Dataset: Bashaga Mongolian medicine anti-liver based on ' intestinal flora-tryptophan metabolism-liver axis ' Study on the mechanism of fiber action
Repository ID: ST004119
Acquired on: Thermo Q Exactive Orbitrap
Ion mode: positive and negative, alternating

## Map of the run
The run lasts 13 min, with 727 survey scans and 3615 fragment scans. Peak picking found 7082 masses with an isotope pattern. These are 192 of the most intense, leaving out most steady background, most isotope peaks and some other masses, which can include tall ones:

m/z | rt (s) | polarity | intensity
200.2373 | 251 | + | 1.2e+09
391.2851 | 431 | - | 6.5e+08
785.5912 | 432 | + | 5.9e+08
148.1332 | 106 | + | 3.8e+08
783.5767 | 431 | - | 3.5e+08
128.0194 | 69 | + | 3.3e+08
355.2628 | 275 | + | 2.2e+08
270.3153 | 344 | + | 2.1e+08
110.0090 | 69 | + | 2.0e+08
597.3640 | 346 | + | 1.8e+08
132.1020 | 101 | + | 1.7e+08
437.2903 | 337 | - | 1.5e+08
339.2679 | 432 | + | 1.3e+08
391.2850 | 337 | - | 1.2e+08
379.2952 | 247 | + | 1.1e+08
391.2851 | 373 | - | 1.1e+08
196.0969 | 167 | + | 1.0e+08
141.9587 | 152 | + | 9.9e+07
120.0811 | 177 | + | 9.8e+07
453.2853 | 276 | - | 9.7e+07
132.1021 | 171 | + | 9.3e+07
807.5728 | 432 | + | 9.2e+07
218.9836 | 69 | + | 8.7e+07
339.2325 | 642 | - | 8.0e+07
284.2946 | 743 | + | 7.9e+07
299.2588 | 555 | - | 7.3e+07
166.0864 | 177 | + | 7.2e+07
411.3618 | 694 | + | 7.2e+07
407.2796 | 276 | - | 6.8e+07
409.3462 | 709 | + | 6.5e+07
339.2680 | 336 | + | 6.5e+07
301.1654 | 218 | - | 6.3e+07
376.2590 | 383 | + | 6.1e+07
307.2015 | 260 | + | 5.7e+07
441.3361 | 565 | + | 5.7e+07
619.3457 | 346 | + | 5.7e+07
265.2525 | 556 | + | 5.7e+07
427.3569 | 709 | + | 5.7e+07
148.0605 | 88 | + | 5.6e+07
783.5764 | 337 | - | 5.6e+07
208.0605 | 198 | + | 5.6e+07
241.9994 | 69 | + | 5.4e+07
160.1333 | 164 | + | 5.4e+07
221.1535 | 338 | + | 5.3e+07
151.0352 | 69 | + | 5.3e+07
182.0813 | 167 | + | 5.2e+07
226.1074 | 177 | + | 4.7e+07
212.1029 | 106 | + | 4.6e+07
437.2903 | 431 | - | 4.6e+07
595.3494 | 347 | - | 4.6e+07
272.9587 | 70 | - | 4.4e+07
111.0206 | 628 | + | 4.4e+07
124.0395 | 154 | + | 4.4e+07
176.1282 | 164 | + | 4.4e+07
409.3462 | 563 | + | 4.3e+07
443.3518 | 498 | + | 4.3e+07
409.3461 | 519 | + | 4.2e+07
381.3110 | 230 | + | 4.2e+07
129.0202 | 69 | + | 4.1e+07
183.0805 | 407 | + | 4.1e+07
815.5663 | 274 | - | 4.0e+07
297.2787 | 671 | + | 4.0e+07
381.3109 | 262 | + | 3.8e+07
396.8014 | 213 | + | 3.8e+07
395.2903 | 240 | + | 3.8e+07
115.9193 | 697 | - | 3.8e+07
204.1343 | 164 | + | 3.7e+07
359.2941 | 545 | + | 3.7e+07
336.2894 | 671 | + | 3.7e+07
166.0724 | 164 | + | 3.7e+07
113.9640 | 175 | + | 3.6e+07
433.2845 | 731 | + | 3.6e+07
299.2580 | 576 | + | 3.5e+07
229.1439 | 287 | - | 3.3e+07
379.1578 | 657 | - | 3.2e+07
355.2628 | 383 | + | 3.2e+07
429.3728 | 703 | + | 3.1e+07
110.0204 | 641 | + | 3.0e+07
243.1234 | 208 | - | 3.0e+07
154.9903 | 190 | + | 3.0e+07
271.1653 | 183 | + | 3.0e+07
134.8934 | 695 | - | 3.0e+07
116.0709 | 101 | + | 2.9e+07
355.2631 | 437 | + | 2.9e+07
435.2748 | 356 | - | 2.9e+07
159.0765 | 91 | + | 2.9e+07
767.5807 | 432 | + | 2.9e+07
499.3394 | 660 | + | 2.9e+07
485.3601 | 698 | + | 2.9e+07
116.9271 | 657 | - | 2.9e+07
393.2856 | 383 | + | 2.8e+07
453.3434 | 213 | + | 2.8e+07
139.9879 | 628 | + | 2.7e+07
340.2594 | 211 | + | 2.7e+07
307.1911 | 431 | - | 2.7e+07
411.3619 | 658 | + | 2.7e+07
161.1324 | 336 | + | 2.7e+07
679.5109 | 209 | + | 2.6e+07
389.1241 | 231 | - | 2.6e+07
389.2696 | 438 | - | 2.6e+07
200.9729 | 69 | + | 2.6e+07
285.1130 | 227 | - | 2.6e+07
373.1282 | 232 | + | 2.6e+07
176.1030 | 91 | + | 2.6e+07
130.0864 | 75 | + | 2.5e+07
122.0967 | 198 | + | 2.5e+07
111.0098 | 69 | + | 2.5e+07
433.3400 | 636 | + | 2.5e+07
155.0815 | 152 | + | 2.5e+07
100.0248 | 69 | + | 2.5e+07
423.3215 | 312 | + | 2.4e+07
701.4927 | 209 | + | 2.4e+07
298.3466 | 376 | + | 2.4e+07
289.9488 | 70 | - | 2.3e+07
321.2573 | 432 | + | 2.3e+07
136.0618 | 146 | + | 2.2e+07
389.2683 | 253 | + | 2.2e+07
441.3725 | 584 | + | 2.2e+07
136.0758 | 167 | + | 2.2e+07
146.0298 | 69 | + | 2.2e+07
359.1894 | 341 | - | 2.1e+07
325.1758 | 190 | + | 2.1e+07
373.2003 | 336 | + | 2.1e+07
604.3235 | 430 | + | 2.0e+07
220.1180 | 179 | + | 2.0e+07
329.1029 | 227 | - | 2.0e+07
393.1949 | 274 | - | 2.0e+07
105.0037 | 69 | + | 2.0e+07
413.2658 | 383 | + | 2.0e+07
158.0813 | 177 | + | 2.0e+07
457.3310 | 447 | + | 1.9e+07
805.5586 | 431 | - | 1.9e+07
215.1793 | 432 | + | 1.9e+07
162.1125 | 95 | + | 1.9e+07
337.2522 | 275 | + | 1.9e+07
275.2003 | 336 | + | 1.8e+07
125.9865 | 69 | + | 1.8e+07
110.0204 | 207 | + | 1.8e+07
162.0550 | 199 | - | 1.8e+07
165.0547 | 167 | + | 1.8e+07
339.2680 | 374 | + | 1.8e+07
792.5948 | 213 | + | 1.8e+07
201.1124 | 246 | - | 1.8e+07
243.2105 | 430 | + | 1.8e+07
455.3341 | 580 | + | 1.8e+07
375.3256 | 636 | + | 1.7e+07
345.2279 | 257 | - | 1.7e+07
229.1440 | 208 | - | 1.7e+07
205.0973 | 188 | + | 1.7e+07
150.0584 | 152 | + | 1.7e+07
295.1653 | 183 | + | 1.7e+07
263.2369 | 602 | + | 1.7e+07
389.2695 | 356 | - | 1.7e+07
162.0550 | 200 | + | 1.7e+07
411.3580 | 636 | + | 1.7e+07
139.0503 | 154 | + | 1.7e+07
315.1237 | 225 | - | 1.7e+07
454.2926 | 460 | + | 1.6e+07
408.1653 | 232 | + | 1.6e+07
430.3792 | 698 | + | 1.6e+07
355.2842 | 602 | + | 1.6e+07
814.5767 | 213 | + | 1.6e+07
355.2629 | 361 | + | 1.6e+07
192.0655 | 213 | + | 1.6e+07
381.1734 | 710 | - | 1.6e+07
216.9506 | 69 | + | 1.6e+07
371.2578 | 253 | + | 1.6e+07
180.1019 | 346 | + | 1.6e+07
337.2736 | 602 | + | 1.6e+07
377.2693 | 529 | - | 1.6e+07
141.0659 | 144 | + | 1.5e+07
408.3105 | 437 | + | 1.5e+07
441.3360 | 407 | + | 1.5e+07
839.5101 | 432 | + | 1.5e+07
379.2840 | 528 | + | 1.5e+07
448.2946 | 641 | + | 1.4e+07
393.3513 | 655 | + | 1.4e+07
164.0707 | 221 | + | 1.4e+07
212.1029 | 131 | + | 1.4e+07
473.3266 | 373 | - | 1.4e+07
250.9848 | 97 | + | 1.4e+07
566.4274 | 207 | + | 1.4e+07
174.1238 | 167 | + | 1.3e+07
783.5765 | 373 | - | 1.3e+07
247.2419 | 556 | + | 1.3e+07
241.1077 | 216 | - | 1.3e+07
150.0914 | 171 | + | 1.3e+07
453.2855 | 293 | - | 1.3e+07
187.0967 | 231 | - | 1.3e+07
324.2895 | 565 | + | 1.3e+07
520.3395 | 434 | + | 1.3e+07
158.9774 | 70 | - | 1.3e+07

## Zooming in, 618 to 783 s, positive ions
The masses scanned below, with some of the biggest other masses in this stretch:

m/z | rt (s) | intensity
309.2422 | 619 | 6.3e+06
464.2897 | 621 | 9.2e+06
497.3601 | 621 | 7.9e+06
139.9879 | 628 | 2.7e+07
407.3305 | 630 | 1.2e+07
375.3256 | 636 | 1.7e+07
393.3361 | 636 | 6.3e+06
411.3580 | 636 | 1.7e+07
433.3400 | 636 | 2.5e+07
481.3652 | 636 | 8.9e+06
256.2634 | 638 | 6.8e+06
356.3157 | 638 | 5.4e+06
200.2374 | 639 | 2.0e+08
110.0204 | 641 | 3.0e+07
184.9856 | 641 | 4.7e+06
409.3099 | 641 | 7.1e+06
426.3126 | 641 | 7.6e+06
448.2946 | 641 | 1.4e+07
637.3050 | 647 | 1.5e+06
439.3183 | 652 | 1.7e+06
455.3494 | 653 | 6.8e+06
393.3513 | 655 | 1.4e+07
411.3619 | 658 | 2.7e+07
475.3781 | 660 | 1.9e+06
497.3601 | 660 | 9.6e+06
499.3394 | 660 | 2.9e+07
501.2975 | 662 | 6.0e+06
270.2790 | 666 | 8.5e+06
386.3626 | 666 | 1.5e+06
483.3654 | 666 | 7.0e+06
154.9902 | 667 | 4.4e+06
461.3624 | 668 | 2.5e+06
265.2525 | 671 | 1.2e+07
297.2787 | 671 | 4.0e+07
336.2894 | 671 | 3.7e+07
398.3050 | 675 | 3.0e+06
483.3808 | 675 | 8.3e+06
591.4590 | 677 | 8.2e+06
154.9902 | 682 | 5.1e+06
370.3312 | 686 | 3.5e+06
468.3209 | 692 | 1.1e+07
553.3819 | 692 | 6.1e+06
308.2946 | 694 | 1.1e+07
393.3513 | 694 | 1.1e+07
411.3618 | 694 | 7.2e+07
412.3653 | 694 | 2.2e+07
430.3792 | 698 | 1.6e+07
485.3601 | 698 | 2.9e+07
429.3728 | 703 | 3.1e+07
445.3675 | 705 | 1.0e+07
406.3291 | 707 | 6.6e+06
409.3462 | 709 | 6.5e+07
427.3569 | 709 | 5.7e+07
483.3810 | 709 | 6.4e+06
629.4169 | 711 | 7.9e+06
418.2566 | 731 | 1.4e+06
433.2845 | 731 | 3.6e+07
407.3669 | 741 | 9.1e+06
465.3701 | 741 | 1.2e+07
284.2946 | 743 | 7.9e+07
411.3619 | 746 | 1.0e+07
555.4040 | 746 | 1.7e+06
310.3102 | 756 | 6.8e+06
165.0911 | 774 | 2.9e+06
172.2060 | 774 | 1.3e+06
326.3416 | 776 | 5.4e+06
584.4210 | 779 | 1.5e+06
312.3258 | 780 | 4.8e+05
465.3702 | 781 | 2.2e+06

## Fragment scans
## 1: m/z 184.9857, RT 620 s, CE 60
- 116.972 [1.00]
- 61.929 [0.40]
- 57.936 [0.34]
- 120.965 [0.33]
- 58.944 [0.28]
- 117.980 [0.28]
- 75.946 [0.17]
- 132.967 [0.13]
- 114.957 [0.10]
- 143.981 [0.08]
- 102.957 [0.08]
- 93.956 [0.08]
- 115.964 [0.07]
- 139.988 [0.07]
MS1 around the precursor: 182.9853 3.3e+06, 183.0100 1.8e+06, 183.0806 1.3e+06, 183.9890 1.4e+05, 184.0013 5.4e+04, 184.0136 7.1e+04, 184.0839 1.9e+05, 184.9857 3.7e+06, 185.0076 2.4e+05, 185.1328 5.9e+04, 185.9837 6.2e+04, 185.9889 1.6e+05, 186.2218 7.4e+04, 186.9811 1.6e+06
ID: Likely inorganic or metal-containing ion.

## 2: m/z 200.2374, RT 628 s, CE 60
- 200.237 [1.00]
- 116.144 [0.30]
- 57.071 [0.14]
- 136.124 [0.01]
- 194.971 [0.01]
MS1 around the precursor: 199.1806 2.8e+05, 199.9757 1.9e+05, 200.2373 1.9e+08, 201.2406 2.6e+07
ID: Composition C13H30N+; not identified further. Likely class: Organonitrogen compounds.
Peak assignments:
57.071 C4H9+
116.144 C7H18N+
200.237 C13H30N+ (precursor)

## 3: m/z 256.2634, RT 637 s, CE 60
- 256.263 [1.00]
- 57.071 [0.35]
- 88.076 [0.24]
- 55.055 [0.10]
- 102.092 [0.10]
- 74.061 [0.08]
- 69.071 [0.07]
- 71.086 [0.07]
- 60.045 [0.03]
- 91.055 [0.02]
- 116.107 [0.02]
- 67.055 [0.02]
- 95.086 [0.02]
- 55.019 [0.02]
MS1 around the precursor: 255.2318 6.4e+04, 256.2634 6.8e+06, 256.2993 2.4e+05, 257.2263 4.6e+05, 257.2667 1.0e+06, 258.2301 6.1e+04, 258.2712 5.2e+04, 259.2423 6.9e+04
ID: [M+H]+ of C16H33NO; probably Palmitamide, CCCCCCCCCCCCCCCC(N)=O or a near isomer. Likely class: Fatty Acyls.
Peak assignments:
55.019 C3H3O+
55.055 C4H7+
57.071 C4H9+
60.045 C2H6NO+
67.055 C5H7+
69.071 C5H9+
71.086 C5H11+
74.061 C3H8NO+
88.076 C4H10NO+
95.086 C7H11+
102.092 C5H12NO+
116.107 C6H14NO+
256.263 C16H34NO+ (precursor)

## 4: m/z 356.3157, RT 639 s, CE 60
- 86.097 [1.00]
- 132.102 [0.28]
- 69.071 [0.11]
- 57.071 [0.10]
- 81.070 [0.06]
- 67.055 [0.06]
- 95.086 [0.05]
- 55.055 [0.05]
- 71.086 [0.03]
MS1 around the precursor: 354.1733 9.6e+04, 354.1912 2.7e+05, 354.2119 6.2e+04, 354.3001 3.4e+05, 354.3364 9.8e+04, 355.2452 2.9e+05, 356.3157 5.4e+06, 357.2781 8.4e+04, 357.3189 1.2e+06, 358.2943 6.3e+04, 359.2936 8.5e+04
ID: Ion C21H42NO3+, likely [M+H]+ of C21H41NO3; structure open. Likely class: Carboxylic acids and derivatives.
Candidates for C21H41NO3 [M+H]+, with the chance of each:
4-methyl-2-(pentadecanoylamino)pentanoic acid, CCCCCCCCCCCCCCC(=O)NC(CC(C)C)C(=O)O (in silico) 9%
3-methyl-2-(pentadecanoylamino)pentanoic acid, CCCCCCCCCCCCCCC(=O)NC(C(=O)O)C(C)CC 5%
none of these 86%
Peak assignments:
55.055 C4H7+
57.071 C4H9+
67.055 C5H7+
69.071 C5H9+
81.070 C6H9+
86.097 C5H12N+
95.086 C7H11+
132.102 C6H14NO2+

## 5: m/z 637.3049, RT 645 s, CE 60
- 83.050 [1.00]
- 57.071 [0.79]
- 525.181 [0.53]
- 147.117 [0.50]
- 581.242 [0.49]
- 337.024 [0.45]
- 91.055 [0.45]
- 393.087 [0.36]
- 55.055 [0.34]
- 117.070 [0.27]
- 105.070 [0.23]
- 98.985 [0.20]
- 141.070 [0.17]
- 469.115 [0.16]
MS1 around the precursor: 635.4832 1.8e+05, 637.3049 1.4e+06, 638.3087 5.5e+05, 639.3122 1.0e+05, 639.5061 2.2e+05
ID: Tentative composition C33H51O8P2+.
Candidates for C33H50O8P2 [M+H]+, with the chance of each:
CC(C)(C)c1ccc(OP2(=O)OCC3(CO2)COP(=O)(Oc2ccc(C(C)(C)C)cc2C(C)(C)C)OC3)c(C(C)(C)C)c1 49%
none of these 51%
Peak assignments:
55.055 C4H7+
57.071 C4H9+
83.050 C5H7O+
91.055 C7H7+
98.985 H4O4P+
105.070 C8H9+
117.070 C9H9+
141.070 C11H9+
147.117 C11H15+
393.087 C15H23O8P2+

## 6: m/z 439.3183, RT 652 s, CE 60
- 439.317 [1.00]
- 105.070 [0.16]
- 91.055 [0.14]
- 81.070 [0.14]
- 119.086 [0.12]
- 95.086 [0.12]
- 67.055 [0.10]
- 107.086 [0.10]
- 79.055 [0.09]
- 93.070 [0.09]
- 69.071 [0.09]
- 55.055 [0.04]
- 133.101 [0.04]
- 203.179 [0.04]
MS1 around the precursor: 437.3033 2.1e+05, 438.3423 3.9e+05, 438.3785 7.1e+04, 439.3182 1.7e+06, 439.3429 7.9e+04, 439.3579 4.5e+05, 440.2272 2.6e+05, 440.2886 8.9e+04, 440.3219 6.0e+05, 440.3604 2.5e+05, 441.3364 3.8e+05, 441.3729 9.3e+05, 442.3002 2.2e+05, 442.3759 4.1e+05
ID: Ranked ion formulas (unconfirmed): C22H48O6P+, score 0.50. The first would be C22H47O6P as [M+H]+. Assuming C22H48O6P+: fragment formulas: 133.101 C10H13+, 119.086 C9H11+, 107.086 C8H11+, 105.070 C8H9+, 95.086 C7H11+, 93.070 C7H9+, 91.055 C7H7+, 81.070 C6H9+, 79.055 C6H7+, 69.071 C5H9+, 67.055 C5H7+, 55.055 C4H7+. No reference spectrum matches.

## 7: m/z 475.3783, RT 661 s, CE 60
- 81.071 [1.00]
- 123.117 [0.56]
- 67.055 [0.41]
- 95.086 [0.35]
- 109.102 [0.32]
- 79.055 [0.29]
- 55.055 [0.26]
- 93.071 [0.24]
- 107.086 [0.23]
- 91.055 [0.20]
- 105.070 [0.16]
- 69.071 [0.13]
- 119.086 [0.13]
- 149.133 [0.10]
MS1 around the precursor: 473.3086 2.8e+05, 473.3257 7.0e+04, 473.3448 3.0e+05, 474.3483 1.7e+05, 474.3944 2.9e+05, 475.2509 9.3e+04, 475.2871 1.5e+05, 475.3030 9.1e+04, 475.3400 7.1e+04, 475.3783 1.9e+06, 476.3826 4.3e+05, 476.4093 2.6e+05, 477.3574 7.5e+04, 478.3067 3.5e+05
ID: Tentative composition C30H51O4+.
Peak assignments:
55.055 C4H7+
67.055 C5H7+
69.071 C5H9+
79.055 C6H7+
81.071 C6H9+
91.055 C7H7+
93.071 C7H9+
95.086 C7H11+
105.070 C8H9+
107.086 C8H11+
109.102 C8H13+
119.086 C9H11+
123.117 C9H15+
149.133 C11H17+

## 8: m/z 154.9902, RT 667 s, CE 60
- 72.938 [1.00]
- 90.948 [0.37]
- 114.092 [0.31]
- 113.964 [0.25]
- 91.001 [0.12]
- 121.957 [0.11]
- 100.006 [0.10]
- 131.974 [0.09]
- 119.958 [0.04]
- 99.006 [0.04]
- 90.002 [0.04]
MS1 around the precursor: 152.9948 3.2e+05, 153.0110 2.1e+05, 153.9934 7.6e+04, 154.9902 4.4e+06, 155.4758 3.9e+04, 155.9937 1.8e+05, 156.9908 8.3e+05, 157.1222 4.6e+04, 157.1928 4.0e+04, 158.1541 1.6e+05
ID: Likely inorganic or metal-containing ion.

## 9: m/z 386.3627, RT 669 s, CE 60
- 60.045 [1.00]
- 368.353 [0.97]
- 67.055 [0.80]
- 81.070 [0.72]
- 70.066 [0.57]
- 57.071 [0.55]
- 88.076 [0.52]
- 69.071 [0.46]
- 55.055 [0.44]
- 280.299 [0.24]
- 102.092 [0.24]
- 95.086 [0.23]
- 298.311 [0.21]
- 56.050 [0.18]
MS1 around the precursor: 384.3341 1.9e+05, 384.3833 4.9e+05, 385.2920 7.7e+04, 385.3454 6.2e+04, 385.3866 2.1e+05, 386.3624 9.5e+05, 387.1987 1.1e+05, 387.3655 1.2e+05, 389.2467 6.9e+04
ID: Probably Cer 23:0;O2, C23H47NO3, as [M+H]+.
Peak assignments:
55.055 C4H7+
56.050 C3H6N+
57.071 C4H9+
60.045 C2H6NO+
67.055 C5H7+
69.071 C5H9+
70.066 C4H8N+
81.070 C6H9+
88.076 C4H10NO+
95.086 C7H11+
102.092 C5H12NO+
298.311 C19H40NO+
368.353 C23H46NO2+

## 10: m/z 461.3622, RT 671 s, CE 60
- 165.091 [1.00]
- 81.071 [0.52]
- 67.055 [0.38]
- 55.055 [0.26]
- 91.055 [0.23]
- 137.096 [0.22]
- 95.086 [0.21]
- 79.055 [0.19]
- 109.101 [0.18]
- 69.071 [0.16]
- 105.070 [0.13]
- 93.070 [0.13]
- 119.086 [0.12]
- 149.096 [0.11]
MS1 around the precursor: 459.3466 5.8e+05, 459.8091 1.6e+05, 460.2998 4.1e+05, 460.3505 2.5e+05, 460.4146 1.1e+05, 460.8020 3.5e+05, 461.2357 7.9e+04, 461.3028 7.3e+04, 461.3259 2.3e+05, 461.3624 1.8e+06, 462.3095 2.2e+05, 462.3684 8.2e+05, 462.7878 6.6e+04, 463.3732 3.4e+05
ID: Composition C29H49O4+; not identified further.
Peak assignments:
55.055 C4H7+
67.055 C5H7+
69.071 C5H9+
79.055 C6H7+
81.071 C6H9+
91.055 C7H7+
93.070 C7H9+
95.086 C7H11+
105.070 C8H9+
109.101 C8H13+
119.086 C9H11+
137.096 C9H13O+
149.096 C10H13O+
165.091 C10H13O2+

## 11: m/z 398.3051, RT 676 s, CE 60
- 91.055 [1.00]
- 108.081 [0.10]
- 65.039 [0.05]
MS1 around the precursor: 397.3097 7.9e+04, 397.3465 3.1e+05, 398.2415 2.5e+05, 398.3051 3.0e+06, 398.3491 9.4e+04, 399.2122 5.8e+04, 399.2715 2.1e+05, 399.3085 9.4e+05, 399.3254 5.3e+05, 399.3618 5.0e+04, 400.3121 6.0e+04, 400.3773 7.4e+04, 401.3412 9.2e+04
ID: Composition C26H40NO2+; not identified further. Likely class: Fatty Acyls.
Peak assignments:
65.039 C5H5+
91.055 C7H7+
108.081 C7H10N+

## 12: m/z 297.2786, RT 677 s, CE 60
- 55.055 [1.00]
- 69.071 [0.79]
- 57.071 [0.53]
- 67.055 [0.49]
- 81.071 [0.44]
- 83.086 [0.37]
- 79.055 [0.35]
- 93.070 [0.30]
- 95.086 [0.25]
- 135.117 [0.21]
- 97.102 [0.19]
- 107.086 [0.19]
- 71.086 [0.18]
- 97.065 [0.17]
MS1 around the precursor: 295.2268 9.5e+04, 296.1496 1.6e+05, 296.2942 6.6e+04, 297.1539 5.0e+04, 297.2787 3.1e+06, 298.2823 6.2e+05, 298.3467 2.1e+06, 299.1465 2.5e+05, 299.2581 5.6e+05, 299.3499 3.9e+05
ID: Tentatively the lipid FA 18:1 methyl ester (C19H36O2, [M+H]+).
Peak assignments:
55.055 C4H7+
57.071 C4H9+
67.055 C5H7+
69.071 C5H9+
71.086 C5H11+
79.055 C6H7+
81.071 C6H9+
83.086 C6H11+
93.070 C7H9+
95.086 C7H11+
97.065 C6H9O+
97.102 C7H13+
107.086 C8H11+
135.117 C10H15+

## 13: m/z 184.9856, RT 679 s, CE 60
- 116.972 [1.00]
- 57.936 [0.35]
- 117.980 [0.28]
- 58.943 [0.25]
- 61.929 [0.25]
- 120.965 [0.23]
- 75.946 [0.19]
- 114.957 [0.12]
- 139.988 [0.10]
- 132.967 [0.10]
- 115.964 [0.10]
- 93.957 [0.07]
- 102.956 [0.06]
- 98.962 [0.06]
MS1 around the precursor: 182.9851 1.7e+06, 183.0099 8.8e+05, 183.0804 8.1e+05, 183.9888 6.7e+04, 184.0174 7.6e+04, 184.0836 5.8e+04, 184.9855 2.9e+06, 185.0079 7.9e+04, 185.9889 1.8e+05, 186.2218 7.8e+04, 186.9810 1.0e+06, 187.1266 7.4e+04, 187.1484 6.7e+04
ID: Likely inorganic or metal-containing ion.

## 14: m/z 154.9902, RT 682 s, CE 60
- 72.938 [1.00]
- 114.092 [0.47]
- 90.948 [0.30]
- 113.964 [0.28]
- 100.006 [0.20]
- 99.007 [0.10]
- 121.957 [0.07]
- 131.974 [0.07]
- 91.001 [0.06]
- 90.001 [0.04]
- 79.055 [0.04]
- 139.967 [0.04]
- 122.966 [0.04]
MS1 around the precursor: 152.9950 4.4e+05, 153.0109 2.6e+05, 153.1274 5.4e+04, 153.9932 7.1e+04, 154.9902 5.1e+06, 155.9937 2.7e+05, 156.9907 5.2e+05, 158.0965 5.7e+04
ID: Likely inorganic or metal-containing ion.

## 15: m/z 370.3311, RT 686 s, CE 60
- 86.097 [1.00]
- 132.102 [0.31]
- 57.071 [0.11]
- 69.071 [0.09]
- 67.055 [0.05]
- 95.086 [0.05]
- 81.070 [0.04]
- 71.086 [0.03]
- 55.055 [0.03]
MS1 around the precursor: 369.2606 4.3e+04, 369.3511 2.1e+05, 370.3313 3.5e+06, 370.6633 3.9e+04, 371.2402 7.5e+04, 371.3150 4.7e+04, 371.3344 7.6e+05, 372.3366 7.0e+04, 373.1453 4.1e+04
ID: Ion C22H44NO3+, likely [M+H]+ of C22H43NO3; structure open. Likely class: Carboxylic acids and derivatives.
Candidates for C22H43NO3 [M+H]+, with the chance of each:
Leu-C16:0, CCCCCCCCCCCCCCCC(=O)NC(CC(C)C)C(=O)O 18%
N-Palmitoyl isoleucine, CCCCCCCCCCCCCCCC(=O)NC(C(=O)O)C(C)CC 17%
2-(hexadecanoylamino)hexanoic acid, CCCCCCCCCCCCCCCC(=O)NC(CCCC)C(=O)O 4%
none of these 61%
Peak assignments:
57.071 C4H9+
67.055 C5H7+
69.071 C5H9+
86.097 C5H12N+
95.086 C7H11+
132.102 C6H14NO2+

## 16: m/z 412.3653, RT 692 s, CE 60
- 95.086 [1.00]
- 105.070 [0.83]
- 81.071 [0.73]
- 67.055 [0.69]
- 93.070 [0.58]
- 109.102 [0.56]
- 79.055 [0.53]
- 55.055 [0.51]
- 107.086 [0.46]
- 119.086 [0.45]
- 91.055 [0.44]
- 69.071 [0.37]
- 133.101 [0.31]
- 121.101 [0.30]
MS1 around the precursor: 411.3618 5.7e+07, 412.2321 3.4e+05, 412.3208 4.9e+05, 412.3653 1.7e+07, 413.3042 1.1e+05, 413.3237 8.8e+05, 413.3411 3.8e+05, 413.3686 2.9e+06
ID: Composition C29H47O+; not identified further. What was isolated is the M+1 isotope of that ion.

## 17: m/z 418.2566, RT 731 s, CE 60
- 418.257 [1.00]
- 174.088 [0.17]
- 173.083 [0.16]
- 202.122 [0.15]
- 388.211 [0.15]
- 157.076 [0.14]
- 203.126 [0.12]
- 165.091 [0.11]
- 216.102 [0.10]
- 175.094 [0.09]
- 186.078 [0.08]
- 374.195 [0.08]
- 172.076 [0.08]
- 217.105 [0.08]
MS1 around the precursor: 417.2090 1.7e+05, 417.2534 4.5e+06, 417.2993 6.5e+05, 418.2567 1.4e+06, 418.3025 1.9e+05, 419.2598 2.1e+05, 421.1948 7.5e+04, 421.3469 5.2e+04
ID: Small ions: 174.088 C6H12N3O3+, 173.083 C9H9N4+. No formula scored well. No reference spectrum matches.

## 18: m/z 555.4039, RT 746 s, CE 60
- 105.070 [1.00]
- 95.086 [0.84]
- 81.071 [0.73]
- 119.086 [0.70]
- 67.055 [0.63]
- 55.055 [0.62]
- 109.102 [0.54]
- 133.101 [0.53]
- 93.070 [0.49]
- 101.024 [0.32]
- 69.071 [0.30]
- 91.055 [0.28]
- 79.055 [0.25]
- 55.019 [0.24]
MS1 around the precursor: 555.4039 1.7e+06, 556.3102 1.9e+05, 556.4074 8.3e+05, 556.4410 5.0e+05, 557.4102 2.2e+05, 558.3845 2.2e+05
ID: Composition C35H55O5+; not identified further.
Peak assignments:
55.019 C3H3O+
55.055 C4H7+
67.055 C5H7+
69.071 C5H9+
79.055 C6H7+
81.071 C6H9+
91.055 C7H7+
93.070 C7H9+
95.086 C7H11+
101.024 C4H5O3+
105.070 C8H9+
109.102 C8H13+
119.086 C9H11+
133.101 C10H13+

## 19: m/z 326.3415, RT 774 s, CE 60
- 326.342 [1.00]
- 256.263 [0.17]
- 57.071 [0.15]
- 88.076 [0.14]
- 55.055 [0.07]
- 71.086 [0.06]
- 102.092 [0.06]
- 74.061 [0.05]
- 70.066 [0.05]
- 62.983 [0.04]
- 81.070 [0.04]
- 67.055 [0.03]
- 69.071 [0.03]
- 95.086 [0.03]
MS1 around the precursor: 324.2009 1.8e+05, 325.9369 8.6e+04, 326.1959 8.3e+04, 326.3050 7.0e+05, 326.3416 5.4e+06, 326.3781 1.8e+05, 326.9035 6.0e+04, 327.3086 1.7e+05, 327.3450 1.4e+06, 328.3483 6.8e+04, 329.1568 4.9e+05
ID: Composition C21H44NO+; not identified further.
Peak assignments:
55.055 C4H7+
57.071 C4H9+
67.055 C5H7+
69.071 C5H9+
70.066 C4H8N+
71.086 C5H11+
74.061 C3H8NO+
81.070 C6H9+
88.076 C4H10NO+
95.086 C7H11+
102.092 C5H12NO+
326.342 C21H44NO+ (precursor)

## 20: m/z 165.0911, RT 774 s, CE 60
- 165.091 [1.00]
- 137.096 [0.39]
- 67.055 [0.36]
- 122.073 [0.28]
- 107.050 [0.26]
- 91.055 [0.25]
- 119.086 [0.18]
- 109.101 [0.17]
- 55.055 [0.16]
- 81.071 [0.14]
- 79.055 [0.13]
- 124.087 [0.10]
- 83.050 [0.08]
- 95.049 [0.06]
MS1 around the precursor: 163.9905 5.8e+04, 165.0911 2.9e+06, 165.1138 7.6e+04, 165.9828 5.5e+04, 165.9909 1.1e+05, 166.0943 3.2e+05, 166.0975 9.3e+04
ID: Composition C10H13O2+; not identified further.
Peak assignments:
55.055 C4H7+
67.055 C5H7+
79.055 C6H7+
81.071 C6H9+
83.050 C5H7O+
91.055 C7H7+
95.049 C6H7O+
107.050 C7H7O+
109.101 C8H13+
119.086 C9H11+
122.073 C8H10O+•
137.096 C9H13O+
165.091 C10H13O2+ (precursor)

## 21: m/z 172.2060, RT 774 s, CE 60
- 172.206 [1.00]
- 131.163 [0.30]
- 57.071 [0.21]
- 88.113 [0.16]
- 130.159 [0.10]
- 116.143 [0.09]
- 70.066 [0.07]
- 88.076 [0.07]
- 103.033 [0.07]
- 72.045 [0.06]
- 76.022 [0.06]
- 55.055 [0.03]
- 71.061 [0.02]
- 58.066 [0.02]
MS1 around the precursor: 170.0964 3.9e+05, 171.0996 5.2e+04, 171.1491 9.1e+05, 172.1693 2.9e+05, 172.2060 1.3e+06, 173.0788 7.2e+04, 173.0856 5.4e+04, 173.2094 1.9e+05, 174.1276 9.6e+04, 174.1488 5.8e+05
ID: Ion C11H26N+, likely [M+H]+ of C11H25N; structure open.

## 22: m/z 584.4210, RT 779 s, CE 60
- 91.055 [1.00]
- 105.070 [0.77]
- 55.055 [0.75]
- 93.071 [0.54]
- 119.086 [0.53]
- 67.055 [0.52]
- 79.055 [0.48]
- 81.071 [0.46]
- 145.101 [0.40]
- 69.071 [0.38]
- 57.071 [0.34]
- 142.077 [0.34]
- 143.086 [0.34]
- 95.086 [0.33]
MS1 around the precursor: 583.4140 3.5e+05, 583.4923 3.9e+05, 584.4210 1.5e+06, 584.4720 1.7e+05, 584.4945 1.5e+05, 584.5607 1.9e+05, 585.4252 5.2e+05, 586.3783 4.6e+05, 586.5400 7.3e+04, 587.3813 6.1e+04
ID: Small ions: 143.086 C11H11+, 119.086 C9H11+, 105.070 C8H9+, 95.086 C7H11+, 93.071 C7H9+, 91.055 C7H7+, 81.071 C6H9+, 79.055 C6H7+, 69.071 C5H9+. No formula scored well. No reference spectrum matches.

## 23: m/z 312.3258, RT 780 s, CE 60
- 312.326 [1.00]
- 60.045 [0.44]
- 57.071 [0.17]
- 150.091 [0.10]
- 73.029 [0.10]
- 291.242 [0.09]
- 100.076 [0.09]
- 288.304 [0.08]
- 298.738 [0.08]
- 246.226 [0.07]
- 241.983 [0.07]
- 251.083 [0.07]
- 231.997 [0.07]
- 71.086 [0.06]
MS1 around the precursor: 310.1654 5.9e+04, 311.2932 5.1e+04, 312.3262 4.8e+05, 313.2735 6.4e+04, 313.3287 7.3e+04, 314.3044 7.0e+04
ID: Tentative composition C20H42NO+.
Candidates for C20H41NO [M+H]+, with the chance of each:
N-octadecylacetamide, CCCCCCCCCCCCCCCCCCNC(C)=O 13%
N-octadecan-2-ylacetamide, CCCCCCCCCCCCCCCCC(C)NC(C)=O 3%
none of these 84%
Peak assignments:
57.071 C4H9+
60.045 C2H6NO+
71.086 C5H11+
100.076 C5H10NO+
312.326 C20H42NO+ (precursor)

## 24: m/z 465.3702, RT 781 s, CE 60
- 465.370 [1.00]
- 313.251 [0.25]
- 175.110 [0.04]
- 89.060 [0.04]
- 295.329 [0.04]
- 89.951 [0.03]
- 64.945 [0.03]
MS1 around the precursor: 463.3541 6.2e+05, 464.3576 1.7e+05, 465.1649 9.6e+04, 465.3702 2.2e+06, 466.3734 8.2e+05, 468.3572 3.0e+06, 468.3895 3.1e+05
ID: Ion C30H50NaO2+, likely [M+Na]+ of C30H50O2; structure open. This ion alone may not settle the call.
Peak assignments:
175.110 C10H16NaO+
313.251 C20H34NaO+
465.370 C30H50NaO2+ (precursor)

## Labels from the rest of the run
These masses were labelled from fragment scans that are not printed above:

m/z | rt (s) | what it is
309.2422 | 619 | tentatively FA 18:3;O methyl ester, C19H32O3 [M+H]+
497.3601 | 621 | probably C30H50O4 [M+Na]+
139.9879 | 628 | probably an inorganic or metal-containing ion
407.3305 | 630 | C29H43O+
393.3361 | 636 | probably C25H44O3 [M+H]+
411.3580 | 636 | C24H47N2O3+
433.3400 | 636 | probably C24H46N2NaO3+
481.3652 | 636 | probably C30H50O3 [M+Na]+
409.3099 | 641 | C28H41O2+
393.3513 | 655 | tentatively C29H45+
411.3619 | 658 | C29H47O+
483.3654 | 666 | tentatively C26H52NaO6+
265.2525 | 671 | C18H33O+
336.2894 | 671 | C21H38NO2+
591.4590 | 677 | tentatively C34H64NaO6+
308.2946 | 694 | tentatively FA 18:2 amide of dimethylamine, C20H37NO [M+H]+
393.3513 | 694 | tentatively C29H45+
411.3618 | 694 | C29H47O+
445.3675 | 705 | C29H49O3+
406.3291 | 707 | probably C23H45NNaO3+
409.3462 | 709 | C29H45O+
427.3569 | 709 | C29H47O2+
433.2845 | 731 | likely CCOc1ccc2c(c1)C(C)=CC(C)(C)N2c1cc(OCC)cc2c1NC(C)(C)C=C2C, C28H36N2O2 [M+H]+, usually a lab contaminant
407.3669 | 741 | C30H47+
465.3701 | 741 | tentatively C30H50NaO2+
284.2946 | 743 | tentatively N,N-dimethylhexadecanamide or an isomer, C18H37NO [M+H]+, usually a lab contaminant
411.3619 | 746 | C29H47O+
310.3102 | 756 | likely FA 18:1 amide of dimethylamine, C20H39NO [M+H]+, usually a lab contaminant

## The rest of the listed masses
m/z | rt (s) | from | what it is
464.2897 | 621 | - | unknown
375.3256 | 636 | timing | probably [M+H-H2O]+ of the molecule that gives 393.3361 (C25H44O3)
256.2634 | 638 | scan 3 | likely Palmitamide or an isomer, C16H33NO [M+H]+, usually a lab contaminant
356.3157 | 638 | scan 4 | probably C21H41NO3 [M+H]+
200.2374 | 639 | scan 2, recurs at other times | C13H30N+ (perhaps background, or a peak's tail)
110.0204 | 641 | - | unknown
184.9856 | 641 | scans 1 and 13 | probably an inorganic or metal-containing ion
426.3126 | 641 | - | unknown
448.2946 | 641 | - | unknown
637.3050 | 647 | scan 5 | tentatively C33H51O8P2+
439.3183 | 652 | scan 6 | unknown
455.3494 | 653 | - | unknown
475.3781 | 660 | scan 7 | tentatively C30H51O4+
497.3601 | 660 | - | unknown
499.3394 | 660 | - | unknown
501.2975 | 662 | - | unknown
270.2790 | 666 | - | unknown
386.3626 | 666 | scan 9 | likely Cer 23:0;O2, C23H47NO3 [M+H]+
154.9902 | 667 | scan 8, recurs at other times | probably an inorganic or metal-containing ion (perhaps background, or a peak's tail)
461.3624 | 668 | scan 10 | C29H49O4+
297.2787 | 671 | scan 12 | tentatively FA 18:1 methyl ester, C19H36O2 [M+H]+
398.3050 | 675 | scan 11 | C26H40NO2+
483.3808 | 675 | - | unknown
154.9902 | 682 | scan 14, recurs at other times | probably an inorganic or metal-containing ion (perhaps background, or a peak's tail)
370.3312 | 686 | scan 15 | probably C22H43NO3 [M+H]+
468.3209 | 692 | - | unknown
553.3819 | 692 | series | probably an ethoxylated polymer, in a series with steps of C2H4O
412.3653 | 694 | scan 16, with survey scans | probably an isotope peak of 411.3618
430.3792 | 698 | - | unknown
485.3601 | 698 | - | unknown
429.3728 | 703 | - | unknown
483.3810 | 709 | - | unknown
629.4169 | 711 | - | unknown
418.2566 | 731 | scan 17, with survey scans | probably an isotope peak of 417.2534
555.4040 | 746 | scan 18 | C35H55O5+
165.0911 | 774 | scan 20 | C10H13O2+
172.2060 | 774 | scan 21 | probably C11H25N [M+H]+
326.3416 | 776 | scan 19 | C21H44NO+
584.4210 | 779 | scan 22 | unknown
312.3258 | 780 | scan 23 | tentatively C20H42NO+
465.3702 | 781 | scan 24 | probably C30H50O2 [M+Na]+

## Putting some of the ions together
- At 636 s, 2 masses probably come from one molecule, C25H44O3: 393.3361 [M+H]+ and 375.3256 [M+H-H2O]+.